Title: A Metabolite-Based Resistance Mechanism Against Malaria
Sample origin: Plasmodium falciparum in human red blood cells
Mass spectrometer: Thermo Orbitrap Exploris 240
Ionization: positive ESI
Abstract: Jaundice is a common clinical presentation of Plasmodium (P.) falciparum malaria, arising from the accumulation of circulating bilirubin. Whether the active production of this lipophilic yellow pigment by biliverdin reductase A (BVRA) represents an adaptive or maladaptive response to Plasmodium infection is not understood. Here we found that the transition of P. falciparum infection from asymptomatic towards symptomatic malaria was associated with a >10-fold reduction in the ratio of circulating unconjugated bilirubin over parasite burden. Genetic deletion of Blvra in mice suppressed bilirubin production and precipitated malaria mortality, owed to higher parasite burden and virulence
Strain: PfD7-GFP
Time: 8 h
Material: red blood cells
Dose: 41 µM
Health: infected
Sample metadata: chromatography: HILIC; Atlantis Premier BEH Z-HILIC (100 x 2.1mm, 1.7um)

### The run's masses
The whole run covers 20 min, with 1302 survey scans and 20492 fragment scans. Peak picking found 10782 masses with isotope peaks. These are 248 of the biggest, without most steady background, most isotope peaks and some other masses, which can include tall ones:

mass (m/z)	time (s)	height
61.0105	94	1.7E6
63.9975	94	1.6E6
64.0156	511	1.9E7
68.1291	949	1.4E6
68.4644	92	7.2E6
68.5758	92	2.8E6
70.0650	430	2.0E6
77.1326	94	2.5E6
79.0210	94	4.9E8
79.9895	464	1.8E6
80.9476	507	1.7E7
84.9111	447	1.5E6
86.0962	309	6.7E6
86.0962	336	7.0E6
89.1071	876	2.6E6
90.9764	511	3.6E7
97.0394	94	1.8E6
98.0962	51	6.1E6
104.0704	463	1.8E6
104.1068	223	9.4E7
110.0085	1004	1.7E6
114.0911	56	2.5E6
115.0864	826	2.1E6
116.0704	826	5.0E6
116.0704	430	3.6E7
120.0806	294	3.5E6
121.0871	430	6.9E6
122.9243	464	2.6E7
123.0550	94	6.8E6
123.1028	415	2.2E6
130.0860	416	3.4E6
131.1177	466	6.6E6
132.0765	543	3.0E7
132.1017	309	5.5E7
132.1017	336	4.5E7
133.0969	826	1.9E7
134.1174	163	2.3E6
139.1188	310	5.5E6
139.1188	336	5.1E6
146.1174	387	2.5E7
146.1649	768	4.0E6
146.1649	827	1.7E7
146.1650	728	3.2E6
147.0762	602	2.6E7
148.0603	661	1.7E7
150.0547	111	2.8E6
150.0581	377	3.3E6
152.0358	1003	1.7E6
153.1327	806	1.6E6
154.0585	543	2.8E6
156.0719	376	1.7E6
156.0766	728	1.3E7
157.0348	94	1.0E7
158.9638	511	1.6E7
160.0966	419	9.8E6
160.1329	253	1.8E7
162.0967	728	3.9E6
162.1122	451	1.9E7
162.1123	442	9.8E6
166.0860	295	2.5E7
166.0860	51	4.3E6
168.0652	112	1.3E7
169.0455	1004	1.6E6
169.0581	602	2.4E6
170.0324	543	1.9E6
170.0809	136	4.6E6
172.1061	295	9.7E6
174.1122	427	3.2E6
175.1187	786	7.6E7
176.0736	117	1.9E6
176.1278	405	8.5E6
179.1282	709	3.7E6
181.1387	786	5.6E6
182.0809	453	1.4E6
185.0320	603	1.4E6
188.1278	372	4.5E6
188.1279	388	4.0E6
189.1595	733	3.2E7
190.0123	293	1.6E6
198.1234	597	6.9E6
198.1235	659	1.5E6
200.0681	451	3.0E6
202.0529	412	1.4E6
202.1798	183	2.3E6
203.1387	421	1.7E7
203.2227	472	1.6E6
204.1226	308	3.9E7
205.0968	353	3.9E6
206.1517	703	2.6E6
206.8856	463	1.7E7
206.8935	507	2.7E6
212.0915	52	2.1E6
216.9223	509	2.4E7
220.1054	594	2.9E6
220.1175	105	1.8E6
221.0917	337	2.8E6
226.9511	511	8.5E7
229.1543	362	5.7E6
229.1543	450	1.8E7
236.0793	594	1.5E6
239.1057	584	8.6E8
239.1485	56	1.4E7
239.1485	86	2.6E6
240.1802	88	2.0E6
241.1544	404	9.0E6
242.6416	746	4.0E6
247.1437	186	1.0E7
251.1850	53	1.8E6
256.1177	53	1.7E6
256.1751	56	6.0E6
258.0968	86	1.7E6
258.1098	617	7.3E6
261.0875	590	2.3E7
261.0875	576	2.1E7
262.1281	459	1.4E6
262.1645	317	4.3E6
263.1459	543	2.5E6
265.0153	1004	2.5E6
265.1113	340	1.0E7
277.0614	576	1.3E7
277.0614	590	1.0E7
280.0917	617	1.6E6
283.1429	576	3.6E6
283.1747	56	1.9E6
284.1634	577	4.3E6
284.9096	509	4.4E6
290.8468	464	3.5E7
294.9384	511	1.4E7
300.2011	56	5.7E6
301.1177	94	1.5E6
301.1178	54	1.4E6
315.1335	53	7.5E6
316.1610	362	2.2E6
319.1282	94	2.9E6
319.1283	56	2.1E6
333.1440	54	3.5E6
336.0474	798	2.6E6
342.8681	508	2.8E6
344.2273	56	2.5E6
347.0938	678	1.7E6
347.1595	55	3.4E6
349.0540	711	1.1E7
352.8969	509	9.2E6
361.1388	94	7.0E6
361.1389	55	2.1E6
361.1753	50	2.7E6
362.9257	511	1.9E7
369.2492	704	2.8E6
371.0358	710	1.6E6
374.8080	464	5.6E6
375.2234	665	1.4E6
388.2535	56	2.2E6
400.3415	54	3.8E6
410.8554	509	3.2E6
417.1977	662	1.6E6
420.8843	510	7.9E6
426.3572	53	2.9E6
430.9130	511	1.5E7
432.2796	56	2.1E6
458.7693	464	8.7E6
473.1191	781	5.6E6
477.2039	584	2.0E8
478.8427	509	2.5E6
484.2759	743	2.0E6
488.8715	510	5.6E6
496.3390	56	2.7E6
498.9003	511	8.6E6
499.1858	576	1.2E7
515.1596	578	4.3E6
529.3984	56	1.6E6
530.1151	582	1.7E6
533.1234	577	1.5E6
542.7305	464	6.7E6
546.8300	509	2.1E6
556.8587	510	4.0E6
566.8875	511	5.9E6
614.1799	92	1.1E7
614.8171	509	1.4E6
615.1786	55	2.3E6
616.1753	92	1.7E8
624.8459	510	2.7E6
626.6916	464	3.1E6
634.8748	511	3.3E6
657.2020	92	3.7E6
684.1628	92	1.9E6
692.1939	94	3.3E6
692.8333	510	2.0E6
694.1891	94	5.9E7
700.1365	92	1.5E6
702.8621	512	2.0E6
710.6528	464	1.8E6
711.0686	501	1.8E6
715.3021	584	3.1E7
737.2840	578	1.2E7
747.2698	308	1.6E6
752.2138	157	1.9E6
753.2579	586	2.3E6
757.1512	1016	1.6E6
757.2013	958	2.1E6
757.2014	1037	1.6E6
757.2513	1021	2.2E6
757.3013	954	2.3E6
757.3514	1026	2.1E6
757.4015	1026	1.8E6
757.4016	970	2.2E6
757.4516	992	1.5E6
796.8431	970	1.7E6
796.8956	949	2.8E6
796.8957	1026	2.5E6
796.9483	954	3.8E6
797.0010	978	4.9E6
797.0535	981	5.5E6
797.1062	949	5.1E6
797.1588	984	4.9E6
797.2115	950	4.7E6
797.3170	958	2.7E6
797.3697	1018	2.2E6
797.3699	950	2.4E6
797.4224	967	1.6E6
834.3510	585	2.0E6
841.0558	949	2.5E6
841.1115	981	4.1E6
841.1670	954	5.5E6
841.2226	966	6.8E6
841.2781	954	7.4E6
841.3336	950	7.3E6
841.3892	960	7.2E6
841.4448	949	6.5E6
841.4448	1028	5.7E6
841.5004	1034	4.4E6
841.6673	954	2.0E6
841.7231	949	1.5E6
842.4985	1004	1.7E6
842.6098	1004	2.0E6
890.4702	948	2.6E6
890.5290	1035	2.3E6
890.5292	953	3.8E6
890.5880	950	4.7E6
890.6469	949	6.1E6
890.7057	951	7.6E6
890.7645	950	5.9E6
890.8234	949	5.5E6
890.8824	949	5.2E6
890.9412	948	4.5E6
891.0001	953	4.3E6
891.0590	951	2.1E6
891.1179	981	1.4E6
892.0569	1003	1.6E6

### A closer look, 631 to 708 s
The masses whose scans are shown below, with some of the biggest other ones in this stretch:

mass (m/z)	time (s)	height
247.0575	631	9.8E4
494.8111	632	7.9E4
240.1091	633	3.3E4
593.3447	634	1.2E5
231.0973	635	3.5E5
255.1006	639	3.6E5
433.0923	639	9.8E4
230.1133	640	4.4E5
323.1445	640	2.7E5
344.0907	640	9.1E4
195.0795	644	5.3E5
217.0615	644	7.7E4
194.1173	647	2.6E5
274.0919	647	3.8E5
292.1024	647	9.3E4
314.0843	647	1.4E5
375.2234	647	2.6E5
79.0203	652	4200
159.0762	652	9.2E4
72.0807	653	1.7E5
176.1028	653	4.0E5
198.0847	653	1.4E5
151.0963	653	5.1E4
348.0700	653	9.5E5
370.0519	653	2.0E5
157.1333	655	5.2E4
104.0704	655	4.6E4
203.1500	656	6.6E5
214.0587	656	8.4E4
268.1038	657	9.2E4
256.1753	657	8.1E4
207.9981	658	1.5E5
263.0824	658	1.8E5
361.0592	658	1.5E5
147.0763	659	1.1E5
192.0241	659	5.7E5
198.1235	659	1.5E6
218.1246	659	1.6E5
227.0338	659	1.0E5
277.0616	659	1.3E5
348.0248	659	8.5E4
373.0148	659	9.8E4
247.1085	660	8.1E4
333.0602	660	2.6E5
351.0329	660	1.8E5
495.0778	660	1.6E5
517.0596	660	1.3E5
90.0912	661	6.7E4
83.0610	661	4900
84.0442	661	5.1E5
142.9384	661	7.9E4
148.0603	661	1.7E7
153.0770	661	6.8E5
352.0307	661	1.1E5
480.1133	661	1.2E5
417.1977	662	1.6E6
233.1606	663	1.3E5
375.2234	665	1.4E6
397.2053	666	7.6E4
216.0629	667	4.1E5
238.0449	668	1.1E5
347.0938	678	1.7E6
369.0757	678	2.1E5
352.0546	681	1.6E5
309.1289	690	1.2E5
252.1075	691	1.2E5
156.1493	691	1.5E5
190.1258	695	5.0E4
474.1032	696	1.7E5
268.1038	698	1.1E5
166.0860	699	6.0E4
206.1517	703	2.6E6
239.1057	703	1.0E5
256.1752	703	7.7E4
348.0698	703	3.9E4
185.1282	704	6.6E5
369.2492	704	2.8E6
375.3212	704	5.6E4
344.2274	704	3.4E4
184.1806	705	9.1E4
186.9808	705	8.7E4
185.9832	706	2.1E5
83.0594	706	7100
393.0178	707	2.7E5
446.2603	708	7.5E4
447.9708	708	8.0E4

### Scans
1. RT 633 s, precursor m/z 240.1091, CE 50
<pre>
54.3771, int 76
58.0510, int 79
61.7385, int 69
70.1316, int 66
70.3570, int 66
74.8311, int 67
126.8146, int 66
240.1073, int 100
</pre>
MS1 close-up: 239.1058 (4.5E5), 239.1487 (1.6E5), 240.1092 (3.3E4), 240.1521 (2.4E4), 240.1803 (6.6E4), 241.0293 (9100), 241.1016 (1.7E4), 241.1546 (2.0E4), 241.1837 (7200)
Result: Ion formula C8H19N2O4S+; adduct and structure open. What was isolated is the M+1 isotope of that ion. The spectrum may be mixed.

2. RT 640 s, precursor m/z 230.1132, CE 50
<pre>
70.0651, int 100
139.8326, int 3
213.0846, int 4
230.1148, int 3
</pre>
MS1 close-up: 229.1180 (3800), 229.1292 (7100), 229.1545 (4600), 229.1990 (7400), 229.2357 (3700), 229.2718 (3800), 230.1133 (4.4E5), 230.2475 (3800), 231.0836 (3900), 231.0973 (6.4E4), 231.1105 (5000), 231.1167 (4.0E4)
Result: Ion formula C9H16N3O4+; adduct and structure open. Class: Carboxylic acids and derivatives.
Chance of each structure for C9H15N3O4 [M+H]+: Pro-Gly-Gly, O=C(O)CNC(=O)CNC(=O)C1CCCN1 0.28 | none of these 0.72
Fragment ions: 230.1148 = C9H16N3O4+ (precursor) | 70.0651 = C4H8N+ (C5H8N2O4 lost)

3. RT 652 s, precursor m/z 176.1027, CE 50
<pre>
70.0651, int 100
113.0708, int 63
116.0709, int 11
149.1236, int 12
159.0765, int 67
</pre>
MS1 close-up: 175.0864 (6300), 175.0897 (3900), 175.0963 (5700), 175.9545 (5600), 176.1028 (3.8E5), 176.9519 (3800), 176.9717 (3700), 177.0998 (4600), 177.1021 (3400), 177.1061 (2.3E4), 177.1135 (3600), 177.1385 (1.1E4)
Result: Likely Citrulline, NC(=O)NCCCC(N)C(=O)O (C6H13N3O3, [M+H]+). Class: Carboxylic acids and derivatives.
Chance of each structure for C6H13N3O3 [M+H]+: Citrulline, NC(=O)NCCCC(N)C(=O)O 0.80 | none of these 0.20
Fragment ions: 159.0765 = C6H11N2O3+ (NH3 lost) | 116.0709 = C5H10NO2+ (CH4N2O lost) | 113.0708 = C5H9N2O+ (CH5NO2 lost) | 70.0651 = C4H8N+ (C2H6N2O3 lost)

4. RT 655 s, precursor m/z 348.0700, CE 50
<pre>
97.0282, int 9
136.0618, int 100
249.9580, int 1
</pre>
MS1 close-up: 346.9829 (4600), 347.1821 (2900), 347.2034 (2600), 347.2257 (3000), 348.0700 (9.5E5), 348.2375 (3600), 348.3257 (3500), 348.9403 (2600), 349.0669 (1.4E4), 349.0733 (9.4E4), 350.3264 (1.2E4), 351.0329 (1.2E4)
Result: Likely adenosine 5'-monophosphate, Nc1ncnc2c1ncn2C1OC(COP(=O)(O)O)C(O)C1O or a close isomer (C10H14N5O7P, [M+H]+).
Chance of each structure for C10H14N5O7P [M+H]+: adenosine 5'-monophosphate, Nc1ncnc2c1ncn2C1OC(COP(=O)(O)O)C(O)C1O 0.49 | 2'-Adenylic acid, Nc1ncnc2c1ncn2C1OC(CO)C(O)C1OP(=O)(O)O 0.13 | 7-(5-O-phosphono-ribofuranosyl)-7H-purin-2-amine, N=c1nc2ncn(C3OC(COP(=O)(O)O)C(O)C3O)c2c[nH]1 0.05 | 3'-AMP, Nc1ncnc2c1ncn2C1OC(CO)C(OP(=O)(O)O)C1O 0.04 | N=c1ncn(C2OC(COP(=O)(O)O)C(O)C2O)c2nc[nH]c12 0.04 | none of these 0.25
Fragment ions: 136.0618 = C5H6N5+ | 97.0282 = C5H5O2+

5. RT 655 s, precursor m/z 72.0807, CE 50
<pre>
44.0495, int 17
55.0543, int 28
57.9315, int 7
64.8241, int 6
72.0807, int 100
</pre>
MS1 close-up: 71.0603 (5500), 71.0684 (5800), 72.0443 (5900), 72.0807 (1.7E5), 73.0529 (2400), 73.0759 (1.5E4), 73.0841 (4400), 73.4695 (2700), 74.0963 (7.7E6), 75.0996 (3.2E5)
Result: Ion C4H10N+, likely [M+H]+ of C4H9N; structure open.
Chance of each structure for C4H9N [M+H]+: Pyrrolidine, C1CCNC1 0.18 | none of these 0.82
Fragment ions: 72.0807 = C4H10N+ (precursor) | 55.0543 = C4H7+ (NH3 lost) | 44.0495 = C2H6N+ (C2H4 lost)

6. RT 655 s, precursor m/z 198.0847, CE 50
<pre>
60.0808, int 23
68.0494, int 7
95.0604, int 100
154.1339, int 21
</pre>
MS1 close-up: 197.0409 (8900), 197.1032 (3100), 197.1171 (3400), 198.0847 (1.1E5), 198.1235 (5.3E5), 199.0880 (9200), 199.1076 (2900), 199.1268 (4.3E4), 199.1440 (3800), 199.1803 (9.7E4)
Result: Elutes with scan 3, and together they fit one molecule, C6H13N3O3, as [M+H]+ there and [M+Na]+ here. Likely Citrulline, NC(=O)NCCCC(N)C(=O)O (C6H13N3O3, [M+Na]+). Class: Carboxylic acids and derivatives. Another ion of the same compound would help confirm this. The spectrum may be mixed.
Fragment ions: 95.0604 = C5H7N2+ | 68.0494 = C4H6N+ (C2H7N2NaO3 lost) | 60.0808 = C3H10N+ (C3H3N2NaO3 lost)

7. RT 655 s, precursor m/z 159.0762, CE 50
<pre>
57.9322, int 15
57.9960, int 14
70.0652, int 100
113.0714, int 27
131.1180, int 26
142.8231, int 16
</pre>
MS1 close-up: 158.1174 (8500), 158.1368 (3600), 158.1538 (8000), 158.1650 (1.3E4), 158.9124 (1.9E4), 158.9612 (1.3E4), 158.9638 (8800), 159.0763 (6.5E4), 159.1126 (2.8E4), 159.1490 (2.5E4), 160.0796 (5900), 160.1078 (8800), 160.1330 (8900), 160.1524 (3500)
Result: Comes out with scan 3, and together they fit one molecule, C6H13N3O3, as [M+H]+ there and [M+H-NH3]+ here. That would make the ion C6H11N2O3+.
Fragment ions: 113.0714 = C5H9N2O+ (CH2O2 lost) | 70.0652 = C4H8N+ (C2H3NO3 lost)

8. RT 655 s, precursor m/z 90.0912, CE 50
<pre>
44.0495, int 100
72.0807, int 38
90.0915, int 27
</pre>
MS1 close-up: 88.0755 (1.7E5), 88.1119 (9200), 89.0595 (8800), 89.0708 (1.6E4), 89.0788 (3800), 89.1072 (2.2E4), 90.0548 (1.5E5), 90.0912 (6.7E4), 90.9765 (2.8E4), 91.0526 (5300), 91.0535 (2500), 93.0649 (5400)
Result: Ion C4H12NO+, likely [M+H]+ of C4H11NO; structure open. Class: Organonitrogen compounds. The spectrum may be mixed.
Chance of each structure for C4H11NO [M+H]+: Dimethylethanolamine, CN(C)CCO 0.40 | 2-(ethylamino)ethanol, CCNCCO 0.12 | 3-(methylamino)propan-1-ol, CNCCCO 0.04 | none of these 0.44
Fragment ions: 90.0915 = C4H12NO+ (precursor) | 72.0807 = C4H10N+ (H2O lost) | 44.0495 = C2H6N+ (C2H6O lost)

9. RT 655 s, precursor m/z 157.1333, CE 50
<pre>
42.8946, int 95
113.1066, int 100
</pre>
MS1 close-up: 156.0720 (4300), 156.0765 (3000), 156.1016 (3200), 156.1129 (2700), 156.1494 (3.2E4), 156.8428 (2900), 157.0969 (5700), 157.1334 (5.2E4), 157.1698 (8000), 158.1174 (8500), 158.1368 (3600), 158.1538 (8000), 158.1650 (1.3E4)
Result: Ion formula C8H17N2O+; adduct and structure open. This scan alone may not settle the call.
Fragment ions: 113.1066 = C6H13N2+ (C2H4O lost)

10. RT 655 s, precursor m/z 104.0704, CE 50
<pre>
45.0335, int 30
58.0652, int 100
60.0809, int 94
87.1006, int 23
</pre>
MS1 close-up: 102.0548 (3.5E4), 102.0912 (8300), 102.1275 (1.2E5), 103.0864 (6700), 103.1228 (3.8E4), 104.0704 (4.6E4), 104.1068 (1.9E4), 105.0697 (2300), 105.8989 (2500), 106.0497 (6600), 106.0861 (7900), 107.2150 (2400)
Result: Ion C4H10NO2+, likely [M+H]+ of C4H9NO2; structure open. Class: Carboxylic acids and derivatives.
Chance of each structure for C4H9NO2 [M+H]+: 2-aminobutyric acid, CCC(N)C(=O)O 0.37 | N-Ethylglycine, CCNCC(=O)O 0.04 | none of these 0.59
Fragment ions: 60.0809 = C3H10N+ (CO2 lost) | 58.0652 = C3H8N+ (CH2O2 lost) | 45.0335 = C2H5O+ (C2H5NO lost)

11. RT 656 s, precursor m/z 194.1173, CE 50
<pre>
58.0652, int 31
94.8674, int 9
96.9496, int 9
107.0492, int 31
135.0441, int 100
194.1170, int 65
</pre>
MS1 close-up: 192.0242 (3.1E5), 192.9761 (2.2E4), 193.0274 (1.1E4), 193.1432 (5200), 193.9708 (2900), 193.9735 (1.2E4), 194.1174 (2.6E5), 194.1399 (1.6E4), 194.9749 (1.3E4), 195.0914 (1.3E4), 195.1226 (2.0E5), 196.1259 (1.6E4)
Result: Losses from the precursor: C3H9N to 135.0441. Small ions: 107.0492 C7H7O+, 58.0652 C3H8N+. No confident formula. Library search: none.

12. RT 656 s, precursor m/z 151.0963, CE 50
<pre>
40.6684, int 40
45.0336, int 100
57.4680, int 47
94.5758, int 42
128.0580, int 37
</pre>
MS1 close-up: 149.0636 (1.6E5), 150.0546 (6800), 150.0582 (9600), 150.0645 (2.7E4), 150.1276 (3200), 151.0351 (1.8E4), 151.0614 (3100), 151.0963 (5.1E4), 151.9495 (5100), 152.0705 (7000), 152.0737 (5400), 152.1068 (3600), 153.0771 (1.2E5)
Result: Ion formula C6H15O4+; adduct and structure open. This scan alone may not settle the call. Some main peaks are unassigned, so the spectrum may be mixed.

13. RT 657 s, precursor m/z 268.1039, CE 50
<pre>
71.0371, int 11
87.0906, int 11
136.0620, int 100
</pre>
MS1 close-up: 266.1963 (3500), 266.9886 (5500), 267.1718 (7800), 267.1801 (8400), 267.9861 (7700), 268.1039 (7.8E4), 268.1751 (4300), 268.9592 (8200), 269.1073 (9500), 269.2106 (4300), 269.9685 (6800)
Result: Tentative composition C10H14N5O4+.
Chance of each structure for C10H13N5O4 [M+H]+: 2-(hydroxymethyl)-5-(2-imino-1H-purin-9-yl)oxolane-3,4-diol, N=c1nc2c(c[nH]1)ncn2C1OC(CO)C(O)C1O 0.15 | Adenosine, Nc1ncnc2c1ncn2C1OC(CO)C(O)C1O 0.04 | none of these 0.81
Fragment ions: 136.0620 = C5H6N5+ (C5H8O4 lost)

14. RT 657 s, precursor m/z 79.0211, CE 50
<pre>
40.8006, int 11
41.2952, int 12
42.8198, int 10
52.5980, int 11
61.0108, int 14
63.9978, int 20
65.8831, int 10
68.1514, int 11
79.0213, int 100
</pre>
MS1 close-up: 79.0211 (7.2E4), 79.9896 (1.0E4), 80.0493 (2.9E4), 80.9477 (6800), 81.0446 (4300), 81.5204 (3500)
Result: Ion C2H7OS+, likely [M+H]+ of C2H6OS; structure open.

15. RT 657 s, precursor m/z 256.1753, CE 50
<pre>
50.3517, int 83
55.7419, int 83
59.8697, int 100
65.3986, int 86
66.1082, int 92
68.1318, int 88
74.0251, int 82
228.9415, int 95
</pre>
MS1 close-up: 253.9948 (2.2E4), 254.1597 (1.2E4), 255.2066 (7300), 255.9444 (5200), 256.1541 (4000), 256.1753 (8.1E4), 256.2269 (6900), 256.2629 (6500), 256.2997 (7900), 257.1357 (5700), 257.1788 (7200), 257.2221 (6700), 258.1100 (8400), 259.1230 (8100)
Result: Ion formula C10H26NO6+; adduct and structure open. Another ion of the same compound would help confirm this. Some main peaks are unassigned, so the spectrum may be mixed.

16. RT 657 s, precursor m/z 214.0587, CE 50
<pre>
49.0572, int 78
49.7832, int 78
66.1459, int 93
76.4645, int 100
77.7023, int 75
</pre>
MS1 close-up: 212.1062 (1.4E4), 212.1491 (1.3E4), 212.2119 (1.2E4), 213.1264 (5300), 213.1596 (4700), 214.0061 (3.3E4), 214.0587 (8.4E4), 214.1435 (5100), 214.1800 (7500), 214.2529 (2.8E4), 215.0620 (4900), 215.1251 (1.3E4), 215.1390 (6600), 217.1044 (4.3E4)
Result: Ion formula C6H13KN3O3+; adduct and structure open. Another ion of the same compound would help confirm this. Some main peaks are unassigned, so the spectrum may be mixed.

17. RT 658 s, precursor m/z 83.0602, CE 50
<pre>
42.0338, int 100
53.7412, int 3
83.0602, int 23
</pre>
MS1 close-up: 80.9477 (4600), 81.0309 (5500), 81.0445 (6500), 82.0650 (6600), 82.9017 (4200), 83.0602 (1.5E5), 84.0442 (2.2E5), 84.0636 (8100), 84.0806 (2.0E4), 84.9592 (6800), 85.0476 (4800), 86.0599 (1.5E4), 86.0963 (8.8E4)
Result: Ion formula C4H7N2+; adduct and structure open. This scan alone may not settle the call.
Fragment ions: 83.0602 = C4H7N2+ (precursor) | 42.0338 = C2H4N+ (C2H3N lost)

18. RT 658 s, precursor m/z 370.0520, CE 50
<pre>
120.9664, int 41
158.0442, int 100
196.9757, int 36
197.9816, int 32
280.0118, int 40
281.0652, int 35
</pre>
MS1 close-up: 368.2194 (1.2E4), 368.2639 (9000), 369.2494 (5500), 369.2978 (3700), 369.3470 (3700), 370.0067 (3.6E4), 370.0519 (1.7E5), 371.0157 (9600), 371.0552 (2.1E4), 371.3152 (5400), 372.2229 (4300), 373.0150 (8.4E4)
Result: Appears at about the same time as scan 4, and together they fit one molecule, C10H14N5O7P, as [M+H]+ there and [M+Na]+ here. That would make the ion C10H14N5NaO7P+.
Fragment ions: 280.0118 = C10H7N3O5P+

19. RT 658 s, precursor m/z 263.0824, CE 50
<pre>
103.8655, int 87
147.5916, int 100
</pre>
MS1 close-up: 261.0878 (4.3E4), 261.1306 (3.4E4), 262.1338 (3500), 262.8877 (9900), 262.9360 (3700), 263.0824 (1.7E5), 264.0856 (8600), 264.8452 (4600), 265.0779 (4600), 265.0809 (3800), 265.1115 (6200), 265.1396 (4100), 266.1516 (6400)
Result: Tentative composition C8H20KN2O3S+. Another ion of the same compound would help confirm this. Some main peaks are unassigned, so the spectrum may be mixed.

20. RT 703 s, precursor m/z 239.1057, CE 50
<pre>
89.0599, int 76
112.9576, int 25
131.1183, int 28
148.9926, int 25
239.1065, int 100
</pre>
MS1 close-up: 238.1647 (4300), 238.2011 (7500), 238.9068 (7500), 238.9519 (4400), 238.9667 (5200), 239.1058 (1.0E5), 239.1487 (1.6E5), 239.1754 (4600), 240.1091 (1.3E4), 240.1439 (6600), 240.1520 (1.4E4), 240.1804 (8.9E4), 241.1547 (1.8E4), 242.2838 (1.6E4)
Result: Tentatively 4-(2-Hydroxyethyl)-1-piperazineethanesulfonic acid, O=S(=O)(O)CCN1CCN(CCO)CC1 (C8H18N2O4S, [M+H]+). This scan alone may not settle the call. The spectrum may be mixed.
Chance of each structure for C8H18N2O4S [M+H]+: 4-(2-Hydroxyethyl)-1-piperazineethanesulfonic acid, O=S(=O)(O)CCN1CCN(CCO)CC1 0.51 | none of these 0.49
Fragment ions: 239.1065 = C8H19N2O4S+ (precursor) | 131.1183 = C6H15N2O+ (C2H4O3S lost) | 89.0599 = C4H9O2+ (C4H10N2O2S lost)

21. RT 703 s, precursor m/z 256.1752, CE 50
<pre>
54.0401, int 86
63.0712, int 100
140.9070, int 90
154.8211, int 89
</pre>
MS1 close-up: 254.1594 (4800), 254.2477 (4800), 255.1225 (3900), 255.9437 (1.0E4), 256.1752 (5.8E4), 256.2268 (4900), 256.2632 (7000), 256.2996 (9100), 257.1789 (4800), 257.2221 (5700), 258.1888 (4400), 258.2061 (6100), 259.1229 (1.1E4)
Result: Tentative composition C10H26NO6+. Another ion of the same compound would help confirm this. Some main peaks are unassigned, so the spectrum may be mixed.

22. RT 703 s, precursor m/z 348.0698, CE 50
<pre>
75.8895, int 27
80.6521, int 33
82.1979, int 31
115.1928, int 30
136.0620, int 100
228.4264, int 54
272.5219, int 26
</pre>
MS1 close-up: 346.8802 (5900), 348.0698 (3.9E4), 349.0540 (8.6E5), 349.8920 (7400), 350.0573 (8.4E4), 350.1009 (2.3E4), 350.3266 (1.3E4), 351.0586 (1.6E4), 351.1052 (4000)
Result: Ion formula C10H15N5O7P+; adduct and structure open. This scan alone may not settle the call. Some main peaks are unassigned, so the spectrum may be mixed.

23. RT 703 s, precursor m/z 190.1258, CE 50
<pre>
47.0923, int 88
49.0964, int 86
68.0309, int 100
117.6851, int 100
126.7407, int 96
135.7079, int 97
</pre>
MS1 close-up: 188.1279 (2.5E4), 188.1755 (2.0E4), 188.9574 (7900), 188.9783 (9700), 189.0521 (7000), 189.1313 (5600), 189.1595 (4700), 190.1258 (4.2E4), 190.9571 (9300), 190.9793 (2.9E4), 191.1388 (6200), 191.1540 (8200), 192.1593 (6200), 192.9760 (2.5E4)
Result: Ion formula C9H20NOS+; adduct and structure open. This scan alone may not settle the call. Some main peaks are unassigned, so the spectrum may be mixed.

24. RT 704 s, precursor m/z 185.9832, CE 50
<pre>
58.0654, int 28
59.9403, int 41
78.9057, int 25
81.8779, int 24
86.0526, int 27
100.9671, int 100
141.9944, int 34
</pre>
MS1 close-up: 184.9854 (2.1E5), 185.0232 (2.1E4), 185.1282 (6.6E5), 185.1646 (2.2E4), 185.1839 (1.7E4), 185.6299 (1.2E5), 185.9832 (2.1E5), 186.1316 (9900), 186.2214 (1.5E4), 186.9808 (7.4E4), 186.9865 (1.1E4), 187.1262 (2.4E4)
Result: Reads as inorganic or metal-containing ion.

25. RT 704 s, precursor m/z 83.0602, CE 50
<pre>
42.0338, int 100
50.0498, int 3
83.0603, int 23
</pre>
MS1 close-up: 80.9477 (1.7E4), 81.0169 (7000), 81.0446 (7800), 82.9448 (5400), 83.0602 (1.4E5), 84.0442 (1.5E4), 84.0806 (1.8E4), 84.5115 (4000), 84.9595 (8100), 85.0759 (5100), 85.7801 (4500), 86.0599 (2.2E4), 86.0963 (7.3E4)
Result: Ion formula C4H7N2+; adduct and structure open. This scan alone may not settle the call.
Fragment ions: 83.0603 = C4H7N2+ (precursor) | 42.0338 = C2H4N+ (C2H3N lost)

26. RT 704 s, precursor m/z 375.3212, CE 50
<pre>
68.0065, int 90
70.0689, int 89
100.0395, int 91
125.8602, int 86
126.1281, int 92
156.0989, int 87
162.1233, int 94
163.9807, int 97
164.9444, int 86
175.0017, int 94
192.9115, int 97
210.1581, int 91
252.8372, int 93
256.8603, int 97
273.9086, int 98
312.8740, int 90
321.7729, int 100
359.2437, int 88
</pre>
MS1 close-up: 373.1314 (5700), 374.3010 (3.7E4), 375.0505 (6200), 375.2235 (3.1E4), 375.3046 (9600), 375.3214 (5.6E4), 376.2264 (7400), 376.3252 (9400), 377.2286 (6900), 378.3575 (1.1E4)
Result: Tentative composition C20H43N2O4+. This scan alone may not settle the call. Some main peaks are unassigned, so the spectrum may be mixed.

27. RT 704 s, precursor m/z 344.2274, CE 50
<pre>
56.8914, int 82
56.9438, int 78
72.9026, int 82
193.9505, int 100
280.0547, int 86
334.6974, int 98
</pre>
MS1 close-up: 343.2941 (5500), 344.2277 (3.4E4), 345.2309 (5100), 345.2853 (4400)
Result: Tentative composition C14H34NO8+. This scan alone may not settle the call. Some main peaks are unassigned, so the spectrum may be mixed.

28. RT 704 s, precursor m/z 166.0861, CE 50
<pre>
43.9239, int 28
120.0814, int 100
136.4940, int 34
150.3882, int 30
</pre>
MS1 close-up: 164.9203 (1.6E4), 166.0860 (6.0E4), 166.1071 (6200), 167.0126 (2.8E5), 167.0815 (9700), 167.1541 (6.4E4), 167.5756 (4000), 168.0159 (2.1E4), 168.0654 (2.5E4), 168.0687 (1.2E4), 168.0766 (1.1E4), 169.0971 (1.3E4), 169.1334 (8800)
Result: Ion C9H12NO2+, likely [M+H]+ of C9H11NO2; structure open. This scan alone may not settle the call.
Chance of each structure for C9H11NO2 [M+H]+: Phenylalanine, NC(Cc1ccccc1)C(=O)O 0.13 | none of these 0.87
Fragment ions: 120.0814 = C8H10N+ (CH2O2 lost)

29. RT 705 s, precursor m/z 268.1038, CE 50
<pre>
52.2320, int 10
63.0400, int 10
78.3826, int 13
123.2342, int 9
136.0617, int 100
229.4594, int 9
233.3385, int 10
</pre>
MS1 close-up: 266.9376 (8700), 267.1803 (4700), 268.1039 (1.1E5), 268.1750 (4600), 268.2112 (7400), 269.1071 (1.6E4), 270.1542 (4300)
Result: Ion C10H14N5O4+, likely [M+H]+ of C10H13N5O4; structure open. This scan alone may not settle the call.
Chance of each structure for C10H13N5O4 [M+H]+: Adenosine, Nc1ncnc2c1ncn2C1OC(CO)C(O)C1O 0.32 | 2-(hydroxymethyl)-5-(2-imino-1H-purin-9-yl)oxolane-3,4-diol, N=c1nc2c(c[nH]1)ncn2C1OC(CO)C(O)C1O 0.03 | 2-(6-aminopurin-9-yl)oxane-3,4,5-triol, Nc1ncnc2c1ncn2C1OCC(O)C(O)C1O 0.03 | none of these 0.62
Fragment ions: 136.0617 = C5H6N5+ (C5H8O4 lost)

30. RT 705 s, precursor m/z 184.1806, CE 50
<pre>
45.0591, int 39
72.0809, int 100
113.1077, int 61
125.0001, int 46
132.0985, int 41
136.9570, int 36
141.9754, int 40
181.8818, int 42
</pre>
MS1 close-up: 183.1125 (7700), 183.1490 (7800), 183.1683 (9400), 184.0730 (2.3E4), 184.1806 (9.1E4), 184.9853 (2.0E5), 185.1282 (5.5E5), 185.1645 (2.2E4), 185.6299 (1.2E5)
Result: Ion formula C10H22N3+; adduct and structure open. This scan alone may not settle the call. Some main peaks are unassigned, so the spectrum may be mixed.

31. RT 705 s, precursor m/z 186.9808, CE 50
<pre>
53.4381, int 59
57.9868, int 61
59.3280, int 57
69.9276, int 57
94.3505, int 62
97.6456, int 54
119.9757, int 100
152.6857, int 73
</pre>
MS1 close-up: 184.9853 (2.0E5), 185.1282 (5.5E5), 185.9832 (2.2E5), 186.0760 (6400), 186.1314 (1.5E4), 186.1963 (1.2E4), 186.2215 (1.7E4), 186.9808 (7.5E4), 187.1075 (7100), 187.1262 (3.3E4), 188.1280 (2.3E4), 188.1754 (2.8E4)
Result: Reads as inorganic or metal-containing ion. This scan alone may not settle the call.

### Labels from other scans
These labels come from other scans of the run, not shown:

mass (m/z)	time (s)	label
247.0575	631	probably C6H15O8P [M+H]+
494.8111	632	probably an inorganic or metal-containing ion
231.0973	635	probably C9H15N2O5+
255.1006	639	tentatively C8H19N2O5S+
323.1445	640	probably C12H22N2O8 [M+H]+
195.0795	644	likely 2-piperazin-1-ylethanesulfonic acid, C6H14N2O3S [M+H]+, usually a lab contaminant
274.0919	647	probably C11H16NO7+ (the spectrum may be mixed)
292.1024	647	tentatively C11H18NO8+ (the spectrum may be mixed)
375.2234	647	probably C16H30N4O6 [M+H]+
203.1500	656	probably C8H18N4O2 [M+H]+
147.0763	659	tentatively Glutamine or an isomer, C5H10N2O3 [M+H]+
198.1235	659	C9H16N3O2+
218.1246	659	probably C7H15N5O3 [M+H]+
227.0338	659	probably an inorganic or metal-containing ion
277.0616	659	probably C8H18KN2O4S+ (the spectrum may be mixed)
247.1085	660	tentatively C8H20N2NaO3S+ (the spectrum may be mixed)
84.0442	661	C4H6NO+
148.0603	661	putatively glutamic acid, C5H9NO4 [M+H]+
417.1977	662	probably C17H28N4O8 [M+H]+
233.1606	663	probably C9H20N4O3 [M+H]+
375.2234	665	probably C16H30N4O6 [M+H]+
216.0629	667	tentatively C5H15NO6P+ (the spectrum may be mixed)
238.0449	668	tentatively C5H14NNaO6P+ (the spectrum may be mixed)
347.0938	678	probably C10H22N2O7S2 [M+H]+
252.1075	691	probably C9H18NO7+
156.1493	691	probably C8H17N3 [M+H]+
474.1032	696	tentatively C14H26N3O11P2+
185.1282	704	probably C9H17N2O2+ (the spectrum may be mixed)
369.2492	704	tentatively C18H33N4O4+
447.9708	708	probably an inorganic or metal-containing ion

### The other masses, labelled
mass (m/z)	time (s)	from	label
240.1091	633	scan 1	perhaps an isotope peak of C8H19N2O4S+
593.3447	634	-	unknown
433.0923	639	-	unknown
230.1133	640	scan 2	C9H16N3O4+
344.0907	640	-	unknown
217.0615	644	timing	probably [M+Na]+ of the molecule that gives 195.0795 (likely 2-piperazin-1-ylethanesulfonic acid), usually a lab contaminant
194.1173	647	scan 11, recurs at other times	unknown (perhaps background, or a peak's tail)
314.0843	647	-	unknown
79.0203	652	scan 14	probably C2H6OS [M+H]+
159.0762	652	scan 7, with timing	probably [M+H-NH3]+ of the molecule that gives 176.1028 (likely Citrulline)
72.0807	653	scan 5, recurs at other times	probably C4H9N [M+H]+ (perhaps background, or a peak's tail)
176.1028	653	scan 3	likely Citrulline, C6H13N3O3 [M+H]+
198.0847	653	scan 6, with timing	probably [M+Na]+ of the molecule that gives 176.1028 (likely Citrulline)
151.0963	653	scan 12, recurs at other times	probably C6H15O4+ (the spectrum may be mixed) (perhaps background, or a peak's tail)
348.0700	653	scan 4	likely adenosine 5'-monophosphate or an isomer, C10H14N5O7P [M+H]+
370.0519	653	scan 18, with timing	probably [M+Na]+ of the molecule that gives 348.0700 (likely adenosine 5'-monophosphate or an isomer)
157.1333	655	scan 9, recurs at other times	probably C8H17N2O+ (perhaps background, or a peak's tail)
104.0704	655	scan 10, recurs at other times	probably C4H9NO2 [M+H]+ (perhaps background, or a peak's tail)
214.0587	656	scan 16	probably C6H13KN3O3+ (the spectrum may be mixed)
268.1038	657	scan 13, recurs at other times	tentatively C10H14N5O4+ (perhaps background, or a peak's tail)
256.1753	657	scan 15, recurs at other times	probably C10H26NO6+ (the spectrum may be mixed) (perhaps background, or a peak's tail)
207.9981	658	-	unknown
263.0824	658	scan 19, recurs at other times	tentatively C8H20KN2O3S+ (the spectrum may be mixed) (perhaps background, or a peak's tail)
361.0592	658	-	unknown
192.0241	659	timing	probably [M+2Na-H]+ of the molecule that gives 148.0603 (putatively glutamic acid)
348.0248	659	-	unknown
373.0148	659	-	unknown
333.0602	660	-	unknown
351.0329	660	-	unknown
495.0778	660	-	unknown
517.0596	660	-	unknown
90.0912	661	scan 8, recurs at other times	probably C4H11NO [M+H]+ (the spectrum may be mixed) (perhaps background, or a peak's tail)
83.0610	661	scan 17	probably C4H7N2+
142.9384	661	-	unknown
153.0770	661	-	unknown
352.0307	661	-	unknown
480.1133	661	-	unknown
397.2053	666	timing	probably [M+Na]+ of the molecule that gives 375.2234 (C16H30N4O6)
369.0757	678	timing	probably [M+Na]+ of the molecule that gives 347.0938 (C10H22N2O7S2)
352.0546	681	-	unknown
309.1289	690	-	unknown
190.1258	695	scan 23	probably C9H20NOS+ (the spectrum may be mixed)
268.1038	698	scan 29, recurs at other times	probably C10H13N5O4 [M+H]+ (perhaps background, or a peak's tail)
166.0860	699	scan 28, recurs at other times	probably C9H11NO2 [M+H]+ (perhaps background, or a peak's tail)
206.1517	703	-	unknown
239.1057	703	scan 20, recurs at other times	tentatively 4-(2-Hydroxyethyl)-1-piperazineethanesulfonic acid, C8H18N2O4S [M+H]+ (the spectrum may be mixed), usually a lab contaminant (perhaps background, or a peak's tail)
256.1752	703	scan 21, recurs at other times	tentatively C10H26NO6+ (the spectrum may be mixed) (perhaps background, or a peak's tail)
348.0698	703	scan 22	probably C10H15N5O7P+ (the spectrum may be mixed)
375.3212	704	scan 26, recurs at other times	tentatively C20H43N2O4+ (the spectrum may be mixed) (perhaps background, or a peak's tail)
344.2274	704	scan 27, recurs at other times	tentatively C14H34NO8+ (the spectrum may be mixed) (perhaps background, or a peak's tail)
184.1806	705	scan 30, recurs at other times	probably C10H22N3+ (the spectrum may be mixed) (perhaps background, or a peak's tail)
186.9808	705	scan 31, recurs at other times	probably an inorganic or metal-containing ion (perhaps background, or a peak's tail)
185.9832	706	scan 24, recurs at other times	probably an inorganic or metal-containing ion (perhaps background, or a peak's tail)
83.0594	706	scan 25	probably C4H7N2+
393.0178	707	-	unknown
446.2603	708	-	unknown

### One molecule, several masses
- At 644 s, 2 masses probably come from one molecule, likely 2-piperazin-1-ylethanesulfonic acid (C6H14N2O3S), usually a lab contaminant: 195.0795 [M+H]+ and 217.0615 [M+Na]+.
- At 653 s, 3 masses probably come from one molecule, likely Citrulline (C6H13N3O3): 176.1028 [M+H]+, 198.0847 [M+Na]+ and 159.0762 [M+H-NH3]+.
- At 653 s, 2 masses probably come from one molecule, likely adenosine 5'-monophosphate or an isomer (C10H14N5O7P): 348.0700 [M+H]+ and 370.0519 [M+Na]+.
- At 661 s, 2 masses probably come from one molecule, putatively glutamic acid (C5H9NO4): 148.0603 [M+H]+ and 192.0241 [M+2Na-H]+.
- At 665 s, 2 masses probably come from one molecule, C16H30N4O6: 375.2234 [M+H]+ and 397.2053 [M+Na]+.
- At 678 s, 2 masses probably come from one molecule, C10H22N2O7S2: 347.0938 [M+H]+ and 369.0757 [M+Na]+.